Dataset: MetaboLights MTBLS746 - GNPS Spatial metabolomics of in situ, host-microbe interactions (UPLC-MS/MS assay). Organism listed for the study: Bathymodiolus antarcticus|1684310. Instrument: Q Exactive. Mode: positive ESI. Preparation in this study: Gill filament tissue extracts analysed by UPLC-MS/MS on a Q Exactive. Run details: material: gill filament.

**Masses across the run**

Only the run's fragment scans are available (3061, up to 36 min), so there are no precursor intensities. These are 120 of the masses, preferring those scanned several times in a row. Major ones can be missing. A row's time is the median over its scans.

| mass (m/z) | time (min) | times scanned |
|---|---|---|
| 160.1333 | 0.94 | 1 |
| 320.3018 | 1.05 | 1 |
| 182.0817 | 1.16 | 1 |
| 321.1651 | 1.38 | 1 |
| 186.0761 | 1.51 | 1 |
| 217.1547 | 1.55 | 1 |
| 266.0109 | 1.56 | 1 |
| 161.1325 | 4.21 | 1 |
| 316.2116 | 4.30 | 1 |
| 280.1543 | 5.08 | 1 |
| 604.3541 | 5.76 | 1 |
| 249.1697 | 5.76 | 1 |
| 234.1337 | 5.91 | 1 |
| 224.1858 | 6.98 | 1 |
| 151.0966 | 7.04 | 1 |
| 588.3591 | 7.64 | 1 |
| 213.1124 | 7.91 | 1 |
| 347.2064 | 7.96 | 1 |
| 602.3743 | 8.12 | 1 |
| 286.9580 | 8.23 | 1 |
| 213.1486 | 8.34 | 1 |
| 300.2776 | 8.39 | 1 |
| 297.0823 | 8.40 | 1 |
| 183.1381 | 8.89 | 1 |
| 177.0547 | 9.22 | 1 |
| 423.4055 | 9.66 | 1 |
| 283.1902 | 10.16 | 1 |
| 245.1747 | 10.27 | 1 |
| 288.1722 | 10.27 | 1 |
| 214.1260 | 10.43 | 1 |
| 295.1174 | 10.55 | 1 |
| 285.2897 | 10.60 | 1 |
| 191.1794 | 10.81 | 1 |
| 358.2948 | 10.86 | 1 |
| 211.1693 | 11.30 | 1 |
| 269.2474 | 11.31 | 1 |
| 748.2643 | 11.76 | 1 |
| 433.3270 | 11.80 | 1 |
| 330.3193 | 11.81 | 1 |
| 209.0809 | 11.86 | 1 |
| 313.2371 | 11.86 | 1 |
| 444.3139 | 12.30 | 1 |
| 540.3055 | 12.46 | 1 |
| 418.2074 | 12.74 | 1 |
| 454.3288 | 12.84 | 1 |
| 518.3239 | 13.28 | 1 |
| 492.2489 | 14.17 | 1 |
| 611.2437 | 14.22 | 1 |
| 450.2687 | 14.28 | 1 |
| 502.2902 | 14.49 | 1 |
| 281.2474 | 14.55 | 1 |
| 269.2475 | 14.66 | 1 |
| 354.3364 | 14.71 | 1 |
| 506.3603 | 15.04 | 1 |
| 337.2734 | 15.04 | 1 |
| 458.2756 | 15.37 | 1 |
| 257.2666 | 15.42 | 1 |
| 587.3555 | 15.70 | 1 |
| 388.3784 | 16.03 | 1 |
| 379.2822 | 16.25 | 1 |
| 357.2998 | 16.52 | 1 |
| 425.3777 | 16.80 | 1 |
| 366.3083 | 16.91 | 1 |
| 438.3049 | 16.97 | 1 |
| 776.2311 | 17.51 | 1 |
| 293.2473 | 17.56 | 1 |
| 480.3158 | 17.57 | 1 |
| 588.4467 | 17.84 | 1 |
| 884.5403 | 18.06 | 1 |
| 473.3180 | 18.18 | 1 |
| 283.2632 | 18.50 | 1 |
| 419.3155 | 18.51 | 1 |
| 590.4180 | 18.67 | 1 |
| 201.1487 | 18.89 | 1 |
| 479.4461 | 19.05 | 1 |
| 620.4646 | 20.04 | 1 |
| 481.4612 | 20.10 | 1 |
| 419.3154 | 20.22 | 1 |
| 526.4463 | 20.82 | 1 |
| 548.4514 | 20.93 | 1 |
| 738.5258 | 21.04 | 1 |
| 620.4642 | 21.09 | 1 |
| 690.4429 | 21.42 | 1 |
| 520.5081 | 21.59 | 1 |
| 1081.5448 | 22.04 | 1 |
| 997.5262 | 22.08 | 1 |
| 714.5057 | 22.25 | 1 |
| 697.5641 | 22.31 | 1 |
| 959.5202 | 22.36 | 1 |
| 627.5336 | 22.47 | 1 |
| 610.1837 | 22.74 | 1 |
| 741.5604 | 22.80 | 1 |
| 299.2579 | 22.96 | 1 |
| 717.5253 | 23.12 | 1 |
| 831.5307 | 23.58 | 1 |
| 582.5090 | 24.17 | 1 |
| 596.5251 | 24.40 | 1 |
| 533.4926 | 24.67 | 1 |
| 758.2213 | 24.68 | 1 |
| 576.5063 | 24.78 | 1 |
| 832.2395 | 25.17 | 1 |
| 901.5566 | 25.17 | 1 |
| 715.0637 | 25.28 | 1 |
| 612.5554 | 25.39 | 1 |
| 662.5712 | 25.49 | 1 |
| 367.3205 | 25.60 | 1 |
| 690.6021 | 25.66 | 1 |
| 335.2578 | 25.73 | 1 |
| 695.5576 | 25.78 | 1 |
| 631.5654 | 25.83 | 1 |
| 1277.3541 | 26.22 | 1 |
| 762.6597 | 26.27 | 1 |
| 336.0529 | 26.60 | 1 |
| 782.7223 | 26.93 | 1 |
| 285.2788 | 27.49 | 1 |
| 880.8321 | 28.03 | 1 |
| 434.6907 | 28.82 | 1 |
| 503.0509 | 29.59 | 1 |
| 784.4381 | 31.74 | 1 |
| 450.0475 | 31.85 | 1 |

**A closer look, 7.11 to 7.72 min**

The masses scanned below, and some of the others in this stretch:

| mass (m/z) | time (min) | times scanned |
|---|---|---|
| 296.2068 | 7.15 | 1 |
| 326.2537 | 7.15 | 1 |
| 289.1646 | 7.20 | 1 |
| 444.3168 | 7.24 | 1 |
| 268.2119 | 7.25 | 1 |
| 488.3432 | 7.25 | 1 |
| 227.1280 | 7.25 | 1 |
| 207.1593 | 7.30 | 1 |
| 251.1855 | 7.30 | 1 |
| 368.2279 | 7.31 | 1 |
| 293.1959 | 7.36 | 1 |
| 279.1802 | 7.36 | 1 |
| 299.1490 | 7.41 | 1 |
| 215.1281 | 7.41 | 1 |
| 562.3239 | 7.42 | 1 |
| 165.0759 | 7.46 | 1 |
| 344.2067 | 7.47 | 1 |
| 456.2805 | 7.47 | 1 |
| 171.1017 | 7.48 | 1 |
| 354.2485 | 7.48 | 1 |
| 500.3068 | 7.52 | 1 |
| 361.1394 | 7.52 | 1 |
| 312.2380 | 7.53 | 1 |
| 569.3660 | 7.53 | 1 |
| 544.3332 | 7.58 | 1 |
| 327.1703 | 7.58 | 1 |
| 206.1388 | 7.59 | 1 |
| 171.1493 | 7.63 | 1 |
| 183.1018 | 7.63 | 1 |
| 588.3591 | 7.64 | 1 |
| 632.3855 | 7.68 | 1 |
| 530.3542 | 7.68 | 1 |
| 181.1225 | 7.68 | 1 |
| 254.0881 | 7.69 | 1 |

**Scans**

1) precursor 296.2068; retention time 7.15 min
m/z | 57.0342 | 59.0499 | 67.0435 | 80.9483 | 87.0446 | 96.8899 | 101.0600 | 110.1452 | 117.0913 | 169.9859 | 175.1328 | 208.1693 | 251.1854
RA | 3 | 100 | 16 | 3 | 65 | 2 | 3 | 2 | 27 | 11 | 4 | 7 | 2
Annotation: Ion C13H30NO6+, likely [M+NH4]+ of C13H26O6; structure open.
Possible structures for C13H26O6 [M+NH4]+ (probability): CC(O)COC(C)COC(C)COC(C)COC=O (in silico) 0.09; O=COCCCOCCCOCCCOCCCO (in silico) 0.03; CC(COC(C)COC(C)COC(C)CO)OC=O (in silico) 0.03; something else 0.85
Assigned peaks: 59.0499 C3H7O+; 87.0446 C4H7O2+; 117.0913 C6H13O2+

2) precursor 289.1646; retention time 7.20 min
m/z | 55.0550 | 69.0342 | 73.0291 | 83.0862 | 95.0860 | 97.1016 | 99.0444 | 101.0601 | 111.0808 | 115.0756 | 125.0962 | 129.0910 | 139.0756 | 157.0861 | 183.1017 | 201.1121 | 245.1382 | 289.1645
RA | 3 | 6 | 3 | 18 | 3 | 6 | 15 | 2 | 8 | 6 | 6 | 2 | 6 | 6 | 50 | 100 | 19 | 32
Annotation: Ion C14H25O6+, likely [M+H]+ of C14H24O6; structure open.
Possible structures for C14H24O6 [M+H]+ (probability): O=C1CCCCCCC(=O)OCCOCCOCCO1 (in silico) 0.16; something else 0.84
Assigned peaks: 69.0342 C4H5O+; 83.0862 C6H11+; 97.1016 C7H13+; 99.0444 C5H7O2+; 111.0808 C7H11O+; 115.0756 C6H11O2+; 125.0962 C8H13O+; 139.0756 C8H11O2+; 157.0861 C8H13O3+; 183.1017 C10H15O3+; 201.1121 C10H17O4+ (loss of C4H8O2); 245.1382 C12H21O5+ (loss of C2H4O); 289.1645 precursor

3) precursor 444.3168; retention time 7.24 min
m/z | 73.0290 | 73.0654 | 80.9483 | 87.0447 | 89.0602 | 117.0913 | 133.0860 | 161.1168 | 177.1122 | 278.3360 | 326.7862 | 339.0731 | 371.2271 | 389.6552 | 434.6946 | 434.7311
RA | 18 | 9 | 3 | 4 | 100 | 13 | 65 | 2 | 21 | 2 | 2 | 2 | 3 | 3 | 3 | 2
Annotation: Ion C20H46NO9+, likely [M+NH4]+ of C20H42O9; structure open. Class: Organooxygen compounds.
Possible structures for C20H42O9 [M+NH4]+ (probability): CC(O)COC(C)COC(C)COC(C)COCCOCCOCCOCCO (in silico) 0.12; CC(CO)OCC(C)OCC(C)OCC(C)OCCOCCOCCOCCO (in silico) 0.09; something else 0.79
Assigned peaks: 73.0290 C3H5O2+; 73.0654 C4H9O+; 89.0602 C4H9O2+; 117.0913 C6H13O2+; 133.0860 C6H13O3+; 177.1122 C8H17O4+

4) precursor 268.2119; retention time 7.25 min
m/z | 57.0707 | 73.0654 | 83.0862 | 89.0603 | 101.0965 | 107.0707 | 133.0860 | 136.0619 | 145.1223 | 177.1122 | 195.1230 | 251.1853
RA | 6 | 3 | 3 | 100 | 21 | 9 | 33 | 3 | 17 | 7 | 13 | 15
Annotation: Tetraethyleneglycol monobutyl ether, CCCCOCCOCCOCCOCCO; C12H26O5, [M+NH4]+. No standard was run. Class: Organooxygen compounds.
Possible structures for C12H26O5 [M+NH4]+ (probability): Tetraethyleneglycol monobutyl ether, CCCCOCCOCCOCCOCCO 0.91; something else 0.09
Assigned peaks: 57.0707 C4H9+; 89.0603 C4H9O2+; 101.0965 C6H13O+; 107.0707 C4H11O3+; 133.0860 C6H13O3+; 145.1223 C8H17O2+; 195.1230 C8H19O5+ (loss of C4H11N); 251.1853 C12H27O5+ (loss of NH3)

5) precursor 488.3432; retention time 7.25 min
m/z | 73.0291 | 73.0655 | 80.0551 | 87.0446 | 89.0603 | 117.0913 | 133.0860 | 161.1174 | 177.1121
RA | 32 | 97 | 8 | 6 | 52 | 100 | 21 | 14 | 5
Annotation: Fragments with one fitting formula: 161.1174 C8H17O3+, 133.0860 C6H13O3+, 117.0913 C6H13O2+, 89.0603 C4H9O2+, 87.0446 C4H7O2+, 73.0655 C4H9O+, 73.0291 C3H5O2+.

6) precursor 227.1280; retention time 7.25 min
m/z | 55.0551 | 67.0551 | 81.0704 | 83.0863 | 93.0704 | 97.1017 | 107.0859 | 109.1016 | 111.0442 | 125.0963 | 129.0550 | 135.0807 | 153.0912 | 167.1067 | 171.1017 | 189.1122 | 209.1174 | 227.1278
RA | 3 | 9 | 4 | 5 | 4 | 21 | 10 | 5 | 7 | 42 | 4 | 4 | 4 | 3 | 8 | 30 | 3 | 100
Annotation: The ion is C12H19O4+.
Assigned peaks: 55.0551 C4H7+; 67.0551 C5H7+; 81.0704 C6H9+; 83.0863 C6H11+; 93.0704 C7H9+; 97.1017 C7H13+; 107.0859 C8H11+; 109.1016 C8H13+; 111.0442 C6H7O2+; 125.0963 C8H13O+; 129.0550 C6H9O3+ (loss of C6H10O); 135.0807 C9H11O+ (loss of C3H8O3); 153.0912 C9H13O2+ (loss of C3H6O2); 167.1067 C10H15O2+ (loss of C2H4O2); 171.1017 C9H15O3+ (loss of C3H4O); 189.1122 C9H17O4+ (loss of C3H2); 209.1174 C12H17O3+ (loss of H2O); 227.1278 precursor

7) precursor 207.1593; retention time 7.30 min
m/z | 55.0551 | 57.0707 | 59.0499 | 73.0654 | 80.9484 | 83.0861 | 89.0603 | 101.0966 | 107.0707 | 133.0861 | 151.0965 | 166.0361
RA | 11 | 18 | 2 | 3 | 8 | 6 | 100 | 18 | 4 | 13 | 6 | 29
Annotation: Triethylene glycol monobutyl ether, CCCCOCCOCCOCCO; C10H22O4, [M+H]+. No standard was run.
Possible structures for C10H22O4 [M+H]+ (probability): Triethylene glycol monobutyl ether, CCCCOCCOCCOCCO 0.93; something else 0.07
Assigned peaks: 55.0551 C4H7+; 57.0707 C4H9+; 83.0861 C6H11+; 89.0603 C4H9O2+; 101.0966 C6H13O+; 133.0861 C6H13O3+ (loss of C4H10O); 151.0965 C6H15O4+ (loss of C4H8)

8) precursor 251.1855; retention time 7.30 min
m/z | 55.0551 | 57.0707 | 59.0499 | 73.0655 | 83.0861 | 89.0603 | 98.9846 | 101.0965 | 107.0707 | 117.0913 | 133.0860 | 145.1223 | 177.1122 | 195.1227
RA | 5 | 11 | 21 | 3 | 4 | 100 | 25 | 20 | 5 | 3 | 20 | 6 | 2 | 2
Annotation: The ion is C12H27O5+. Class: Organooxygen compounds.
Assigned peaks: 55.0551 C4H7+; 57.0707 C4H9+; 59.0499 C3H7O+; 83.0861 C6H11+; 89.0603 C4H9O2+; 101.0965 C6H13O+; 107.0707 C4H11O3+; 133.0860 C6H13O3+; 145.1223 C8H17O2+

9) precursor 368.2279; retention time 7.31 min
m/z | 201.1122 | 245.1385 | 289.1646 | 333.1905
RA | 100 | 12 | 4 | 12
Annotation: Ion C16H34NO8+, likely [M+NH4]+ of C16H30O8; structure open.
Possible structures for C16H30O8 [M+NH4]+ (probability): O=C(O)CCCCCCC(=O)OCCOCCOCCOCCO 0.48; O=C(CCCCCCC(=O)OCCOCCO)OCCOCCO (in silico) 0.05; something else 0.47
Assigned peaks: 201.1122 C10H17O4+

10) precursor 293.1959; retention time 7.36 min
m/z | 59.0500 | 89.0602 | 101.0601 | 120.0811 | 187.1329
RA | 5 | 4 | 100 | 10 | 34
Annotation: Formula candidates: C14H29O6+ 0.75. If right, neutral C14H28O6, [M+H]+. If C14H29O6+: peaks explained: 187.1329 C10H19O3+, 101.0601 C5H9O2+, 59.0500 C3H7O+.

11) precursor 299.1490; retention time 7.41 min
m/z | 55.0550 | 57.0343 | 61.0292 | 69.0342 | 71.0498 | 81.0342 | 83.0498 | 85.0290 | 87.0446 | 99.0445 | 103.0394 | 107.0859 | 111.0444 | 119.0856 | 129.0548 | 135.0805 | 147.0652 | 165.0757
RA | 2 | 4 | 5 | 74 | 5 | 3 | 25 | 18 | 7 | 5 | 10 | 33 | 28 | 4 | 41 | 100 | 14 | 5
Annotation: Ion C15H23O6+, likely [M+H]+ of C15H22O6; structure open.
Possible structures for C15H22O6 [M+H]+ (probability): Cc1ccc(C2OCC(O)C(C(O)C(O)CO)O2)cc1C 0.14; Cc1ccc(C2OC(CO)C(O)C(C(O)CO)O2)cc1C 0.11; Cc1ccc(C2OCC(O)C(C(O)C(O)CO)O2)c(C)c1 0.05; something else 0.70
Assigned peaks: 57.0343 C3H5O+; 61.0292 C2H5O2+; 69.0342 C4H5O+; 71.0498 C4H7O+; 83.0498 C5H7O+; 85.0290 C4H5O2+; 87.0446 C4H7O2+; 99.0445 C5H7O2+; 103.0394 C4H7O3+; 107.0859 C8H11+; 111.0444 C6H7O2+; 129.0548 C6H9O3+; 135.0805 C9H11O+; 147.0652 C6H11O4+; 165.0757 C6H13O5+

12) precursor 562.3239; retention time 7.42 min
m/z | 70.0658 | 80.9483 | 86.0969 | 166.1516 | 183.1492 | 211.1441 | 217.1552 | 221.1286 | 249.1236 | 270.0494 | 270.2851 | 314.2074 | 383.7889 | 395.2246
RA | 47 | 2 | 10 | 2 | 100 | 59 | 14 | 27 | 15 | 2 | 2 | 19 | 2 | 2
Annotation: Best ion formula, uncertain: C28H44N5O7+.
Possible structures for C28H43N5O7 [M+H]+ (probability): CC(C)CC(NC(=O)C1CCCN1C(=O)C(NC(=O)C(C)N)C(C)C)C(=O)NC(Cc1ccc(O)cc1)C(=O)O 0.13; CCC(C)C(NC(=O)C1CCCN1C(=O)C(NC(=O)C(C)N)C(C)C)C(=O)NC(Cc1ccc(O)cc1)C(=O)O 0.05; CC(C)CC(NC(=O)C(CC(C)C)NC(=O)C1CCCN1)C(=O)NCC(=O)NC(Cc1ccc(O)cc1)C(=O)O (in silico) 0.03; something else 0.79
Assigned peaks: 70.0658 C4H8N+; 86.0969 C5H12N+; 183.1492 C10H19N2O+; 211.1441 C11H19N2O2+; 217.1552 C10H21N2O3+; 221.1286 C12H17N2O2+; 249.1236 C13H17N2O3+; 314.2074 C15H28N3O4+

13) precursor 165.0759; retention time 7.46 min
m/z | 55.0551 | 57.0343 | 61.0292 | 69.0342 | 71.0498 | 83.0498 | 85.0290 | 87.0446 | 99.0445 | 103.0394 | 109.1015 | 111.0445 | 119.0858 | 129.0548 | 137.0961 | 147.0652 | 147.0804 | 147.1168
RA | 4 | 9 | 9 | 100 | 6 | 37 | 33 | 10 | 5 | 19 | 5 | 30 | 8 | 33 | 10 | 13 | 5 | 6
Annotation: The ion is C6H13O5+.
Assigned peaks: 55.0551 C4H7+; 57.0343 C3H5O+; 61.0292 C2H5O2+; 69.0342 C4H5O+; 71.0498 C4H7O+ (loss of C2H6O4); 83.0498 C5H7O+; 85.0290 C4H5O2+; 87.0446 C4H7O2+ (loss of C2H6O3); 99.0445 C5H7O2+; 103.0394 C4H7O3+ (loss of C2H6O2); 111.0445 C6H7O2+ (loss of 3 H2O); 129.0548 C6H9O3+ (loss of 2 H2O); 147.0652 C6H11O4+ (loss of H2O)

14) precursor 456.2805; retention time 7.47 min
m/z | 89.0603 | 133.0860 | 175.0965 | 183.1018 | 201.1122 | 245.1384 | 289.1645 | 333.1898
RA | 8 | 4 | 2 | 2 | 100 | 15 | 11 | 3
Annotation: Ion C20H42NO10+, likely [M+NH4]+ of C20H38O10; structure open.
Possible structures for C20H38O10 [M+NH4]+ (probability): O=C(O)CCCCCCC(=O)OCCOCCOCCOCCOCCOCCO (in silico) 0.18; something else 0.82
Assigned peaks: 89.0603 C4H9O2+; 133.0860 C6H13O3+; 201.1122 C10H17O4+; 245.1384 C12H21O5+

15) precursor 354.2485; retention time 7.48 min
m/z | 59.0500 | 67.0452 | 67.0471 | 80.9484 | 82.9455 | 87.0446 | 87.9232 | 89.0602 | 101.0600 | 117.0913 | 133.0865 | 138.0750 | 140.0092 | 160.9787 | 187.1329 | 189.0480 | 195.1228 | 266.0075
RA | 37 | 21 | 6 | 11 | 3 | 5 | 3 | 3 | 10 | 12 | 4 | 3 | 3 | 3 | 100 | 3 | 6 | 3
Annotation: Best ion formula, uncertain: C16H36NO7+.
Assigned peaks: 59.0500 C3H7O+; 87.0446 C4H7O2+; 101.0600 C5H9O2+; 117.0913 C6H13O2+; 187.1329 C10H19O3+; 195.1228 C8H19O5+

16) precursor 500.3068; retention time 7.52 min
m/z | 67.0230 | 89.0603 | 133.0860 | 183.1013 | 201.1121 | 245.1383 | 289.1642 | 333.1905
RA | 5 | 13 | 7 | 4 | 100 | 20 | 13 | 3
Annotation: Ion C22H46NO11+, likely [M+NH4]+ of C22H42O11; structure open.
Assigned peaks: 89.0603 C4H9O2+; 133.0860 C6H13O3+; 201.1121 C10H17O4+; 245.1383 C12H21O5+

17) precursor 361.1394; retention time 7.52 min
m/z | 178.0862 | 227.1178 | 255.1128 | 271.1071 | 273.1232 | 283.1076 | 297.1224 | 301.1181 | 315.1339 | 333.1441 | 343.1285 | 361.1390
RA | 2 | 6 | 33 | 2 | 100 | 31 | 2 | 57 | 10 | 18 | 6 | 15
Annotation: Ion C18H21N2O6+, likely [M+H]+ of C18H20N2O6; structure open.
Possible structures for C18H20N2O6 [M+H]+ (probability): CC1=C(CCC(=O)O)C(=Cc2[nH]c(C=O)c(C)c2CCC(=O)O)NC1=O (in silico) 0.09; Cc1c(-c2[nH]c(C=O)c(CCC(=O)O)c2C)[nH]c(C=O)c1CCC(=O)O (in silico) 0.03; Cc1c(C=O)[nH]c(-c2[nH]c(C=O)c(C)c2CCC(=O)O)c1CCC(=O)O (in silico) 0.03; something else 0.85
Assigned peaks: 227.1178 C14H15N2O+; 255.1128 C15H15N2O2+; 273.1232 C15H17N2O3+ (loss of C3H4O3); 283.1076 C16H15N2O3+ (loss of C2H6O3); 301.1181 C16H17N2O4+ (loss of C2H4O2); 315.1339 C17H19N2O4+ (loss of CH2O2); 361.1390 precursor

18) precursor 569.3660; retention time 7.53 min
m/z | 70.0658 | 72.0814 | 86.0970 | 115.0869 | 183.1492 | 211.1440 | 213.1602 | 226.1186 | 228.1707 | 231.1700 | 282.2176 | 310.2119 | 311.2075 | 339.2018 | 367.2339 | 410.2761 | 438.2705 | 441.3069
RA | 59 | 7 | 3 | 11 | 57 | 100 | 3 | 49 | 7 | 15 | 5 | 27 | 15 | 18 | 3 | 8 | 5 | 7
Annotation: Ion C27H49N6O7+, likely [M+H]+ of C27H48N6O7; structure open.
Possible structures for C27H48N6O7 [M+H]+ (probability): CC(C)CC(NC(=O)CNC(=O)C(CC(C)C)NC(=O)C1CCCN1)C(=O)NC(CC(C)C)C(=O)NCC(=O)O 0.10; CCC(C)C(NC(=O)C(C)NC(=O)C(NC(=O)C1CCCN1)C(C)CC)C(=O)NC(C(=O)NCC(=O)O)C(C)C 0.04; CCC(C)C(NC(=O)C(NC(=O)C(CC(C)C)NC(=O)C1CCCN1C(=O)C(N)CCC(N)=O)C(C)C)C(=O)O (in silico) 0.04; something else 0.82
Assigned peaks: 70.0658 C4H8N+; 72.0814 C4H10N+; 115.0869 C5H11N2O+; 183.1492 C10H19N2O+; 211.1440 C11H19N2O2+; 226.1186 C10H16N3O3+; 228.1707 C11H22N3O2+; 282.2176 C15H28N3O2+; 311.2075 C14H31O7+; 410.2761 C20H36N5O4+; 441.3069 C22H41N4O5+

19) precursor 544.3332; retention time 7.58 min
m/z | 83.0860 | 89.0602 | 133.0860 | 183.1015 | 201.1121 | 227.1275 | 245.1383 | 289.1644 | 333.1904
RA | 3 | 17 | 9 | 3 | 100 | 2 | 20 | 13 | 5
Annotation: [M+NH4]+ of C24H46O12; best candidate, uncertain: O=C(CCCCCCC(=O)OCCOCCOCCOCCO)OCCOCCOCCOCCO.
Possible structures for C24H46O12 [M+NH4]+ (probability): O=C(CCCCCCC(=O)OCCOCCOCCOCCO)OCCOCCOCCOCCO 0.62; something else 0.38
Assigned peaks: 89.0602 C4H9O2+; 133.0860 C6H13O3+; 201.1121 C10H17O4+; 245.1383 C12H21O5+; 289.1644 C14H25O6+

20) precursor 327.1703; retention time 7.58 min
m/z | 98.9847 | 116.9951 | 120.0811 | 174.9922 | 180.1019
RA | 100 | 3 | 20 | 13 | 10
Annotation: Best ion formula, uncertain: C19H23N2O3+. Much of the strong signal is not assigned to this ion.

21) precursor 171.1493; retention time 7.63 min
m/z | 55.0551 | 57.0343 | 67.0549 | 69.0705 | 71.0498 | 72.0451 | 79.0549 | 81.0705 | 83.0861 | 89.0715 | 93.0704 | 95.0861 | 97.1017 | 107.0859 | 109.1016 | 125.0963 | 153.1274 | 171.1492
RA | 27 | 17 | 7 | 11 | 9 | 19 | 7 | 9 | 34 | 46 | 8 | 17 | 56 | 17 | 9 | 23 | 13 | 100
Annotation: The ion is C9H19N2O+.
Assigned peaks: 55.0551 C4H7+; 57.0343 C3H5O+; 67.0549 C5H7+; 69.0705 C5H9+; 71.0498 C4H7O+; 72.0451 C3H6NO+ (loss of C6H13N); 79.0549 C6H7+; 81.0705 C6H9+ (loss of C3H10N2O); 83.0861 C6H11+ (loss of C3H8N2O); 89.0715 C3H9N2O+ (loss of C6H10); 93.0704 C7H9+; 95.0861 C7H11+ (loss of C2H8N2O); 97.1017 C7H13+ (loss of C2H6N2O); 107.0859 C8H11+; 109.1016 C8H13+ (loss of CH6N2O); 125.0963 C8H13O+ (loss of CH6N2); 171.1492 precursor

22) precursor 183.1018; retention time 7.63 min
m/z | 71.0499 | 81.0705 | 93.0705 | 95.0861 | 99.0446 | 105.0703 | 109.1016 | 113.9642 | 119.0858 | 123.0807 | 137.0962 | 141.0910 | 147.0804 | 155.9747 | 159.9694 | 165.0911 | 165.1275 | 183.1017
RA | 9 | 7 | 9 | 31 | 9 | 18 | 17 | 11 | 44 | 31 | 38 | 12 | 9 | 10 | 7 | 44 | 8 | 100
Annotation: Ion C10H15O3+, likely [M+H]+ of C10H14O3; structure open.
Assigned peaks: 71.0499 C4H7O+; 81.0705 C6H9+; 93.0705 C7H9+ (loss of C3H6O3); 95.0861 C7H11+ (loss of C3H4O3); 99.0446 C5H7O2+ (loss of C5H8O); 105.0703 C8H9+ (loss of C2H6O3); 109.1016 C8H13+ (loss of C2H2O3); 119.0858 C9H11+ (loss of CH2O2 + H2O); 123.0807 C8H11O+ (loss of C2H4O2); 137.0962 C9H13O+ (loss of CH2O2); 141.0910 C8H13O2+ (loss of C2H2O); 147.0804 C10H11O+ (loss of 2 H2O); 165.0911 C10H13O2+ (loss of H2O); 183.1017 precursor

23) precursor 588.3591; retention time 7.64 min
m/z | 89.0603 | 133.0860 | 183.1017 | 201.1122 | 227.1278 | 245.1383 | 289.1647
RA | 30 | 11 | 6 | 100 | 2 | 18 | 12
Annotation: Ion C26H54NO13+, likely [M+NH4]+ of C26H50O13; structure open. Class: Fatty Acyls.
Possible structures for C26H50O13 [M+NH4]+ (probability): O=C(CCCCCCC(=O)OCCOCCOCCOCCOCCO)OCCOCCOCCOCCO (in silico) 0.19; something else 0.81
Assigned peaks: 89.0603 C4H9O2+; 133.0860 C6H13O3+; 183.1017 C10H15O3+; 201.1122 C10H17O4+; 245.1383 C12H21O5+; 289.1647 C14H25O6+

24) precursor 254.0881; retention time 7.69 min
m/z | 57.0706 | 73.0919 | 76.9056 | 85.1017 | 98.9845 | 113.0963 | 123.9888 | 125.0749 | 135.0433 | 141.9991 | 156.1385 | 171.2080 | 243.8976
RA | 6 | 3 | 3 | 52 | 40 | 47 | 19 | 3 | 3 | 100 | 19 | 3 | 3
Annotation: Best ion formula, uncertain: C9H20NO3S2+.
Assigned peaks: 57.0706 C4H9+; 85.1017 C6H13+; 113.0963 C7H13O+; 123.9888 C2H6NOS2+; 141.9991 C2H8NO2S2+; 156.1385 C9H18NO+ (loss of H2O2S2)

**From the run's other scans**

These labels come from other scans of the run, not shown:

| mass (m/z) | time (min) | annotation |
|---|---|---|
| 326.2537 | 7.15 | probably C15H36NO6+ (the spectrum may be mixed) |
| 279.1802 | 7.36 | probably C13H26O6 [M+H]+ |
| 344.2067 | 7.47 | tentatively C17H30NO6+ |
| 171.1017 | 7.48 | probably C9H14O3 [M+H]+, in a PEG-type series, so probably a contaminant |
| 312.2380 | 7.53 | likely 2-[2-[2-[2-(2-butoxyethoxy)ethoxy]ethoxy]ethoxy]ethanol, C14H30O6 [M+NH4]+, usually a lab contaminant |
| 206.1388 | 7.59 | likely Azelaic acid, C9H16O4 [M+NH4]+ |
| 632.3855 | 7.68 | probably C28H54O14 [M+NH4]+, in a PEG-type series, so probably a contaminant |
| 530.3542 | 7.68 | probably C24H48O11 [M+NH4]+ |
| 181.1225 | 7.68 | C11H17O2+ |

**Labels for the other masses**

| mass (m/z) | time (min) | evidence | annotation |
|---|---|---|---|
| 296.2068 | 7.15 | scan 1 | probably C13H26O6 [M+NH4]+ |
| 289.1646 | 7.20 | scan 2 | probably C14H24O6 [M+H]+ |
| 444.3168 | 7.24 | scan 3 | probably C20H42O9 [M+NH4]+ |
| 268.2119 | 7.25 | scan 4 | Tetraethyleneglycol monobutyl ether, C12H26O5 [M+NH4]+, usually a lab contaminant |
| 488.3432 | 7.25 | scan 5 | not assigned |
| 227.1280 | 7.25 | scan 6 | C12H19O4+ |
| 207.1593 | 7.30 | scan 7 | Triethylene glycol monobutyl ether, C10H22O4 [M+H]+, usually a lab contaminant |
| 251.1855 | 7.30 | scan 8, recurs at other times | C12H27O5+ (perhaps background, or a peak's tail) |
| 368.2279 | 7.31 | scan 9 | probably C16H30O8 [M+NH4]+ |
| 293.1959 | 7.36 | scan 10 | not assigned |
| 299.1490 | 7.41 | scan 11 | probably C15H22O6 [M+H]+ |
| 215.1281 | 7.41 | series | likely an ethoxylated polymer, one of a series with steps of C2H4O |
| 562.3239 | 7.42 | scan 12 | tentatively C28H44N5O7+ |
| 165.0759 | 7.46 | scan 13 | C6H13O5+ |
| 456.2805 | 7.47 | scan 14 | probably C20H38O10 [M+NH4]+ |
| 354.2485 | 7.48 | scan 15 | tentatively C16H36NO7+ |
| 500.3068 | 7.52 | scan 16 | probably C22H42O11 [M+NH4]+, in a PEG-type series, so probably a contaminant |
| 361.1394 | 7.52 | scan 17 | probably C18H20N2O6 [M+H]+ |
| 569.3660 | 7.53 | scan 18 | probably C27H48N6O7 [M+H]+ |
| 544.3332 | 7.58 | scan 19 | tentatively O=C(CCCCCCC(=O)OCCOCCOCCOCCO)OCCOCCOCCOCCO, C24H46O12 [M+NH4]+, usually a lab contaminant |
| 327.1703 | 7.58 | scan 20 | tentatively C19H23N2O3+ (the spectrum may be mixed) |
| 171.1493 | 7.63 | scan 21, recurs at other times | C9H19N2O+ (perhaps background, or a peak's tail) |
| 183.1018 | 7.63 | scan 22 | probably C10H14O3 [M+H]+ |
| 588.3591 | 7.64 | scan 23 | probably C26H50O13 [M+NH4]+, in a PEG-type series, so probably a contaminant |
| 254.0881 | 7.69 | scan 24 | tentatively C9H20NO3S2+ |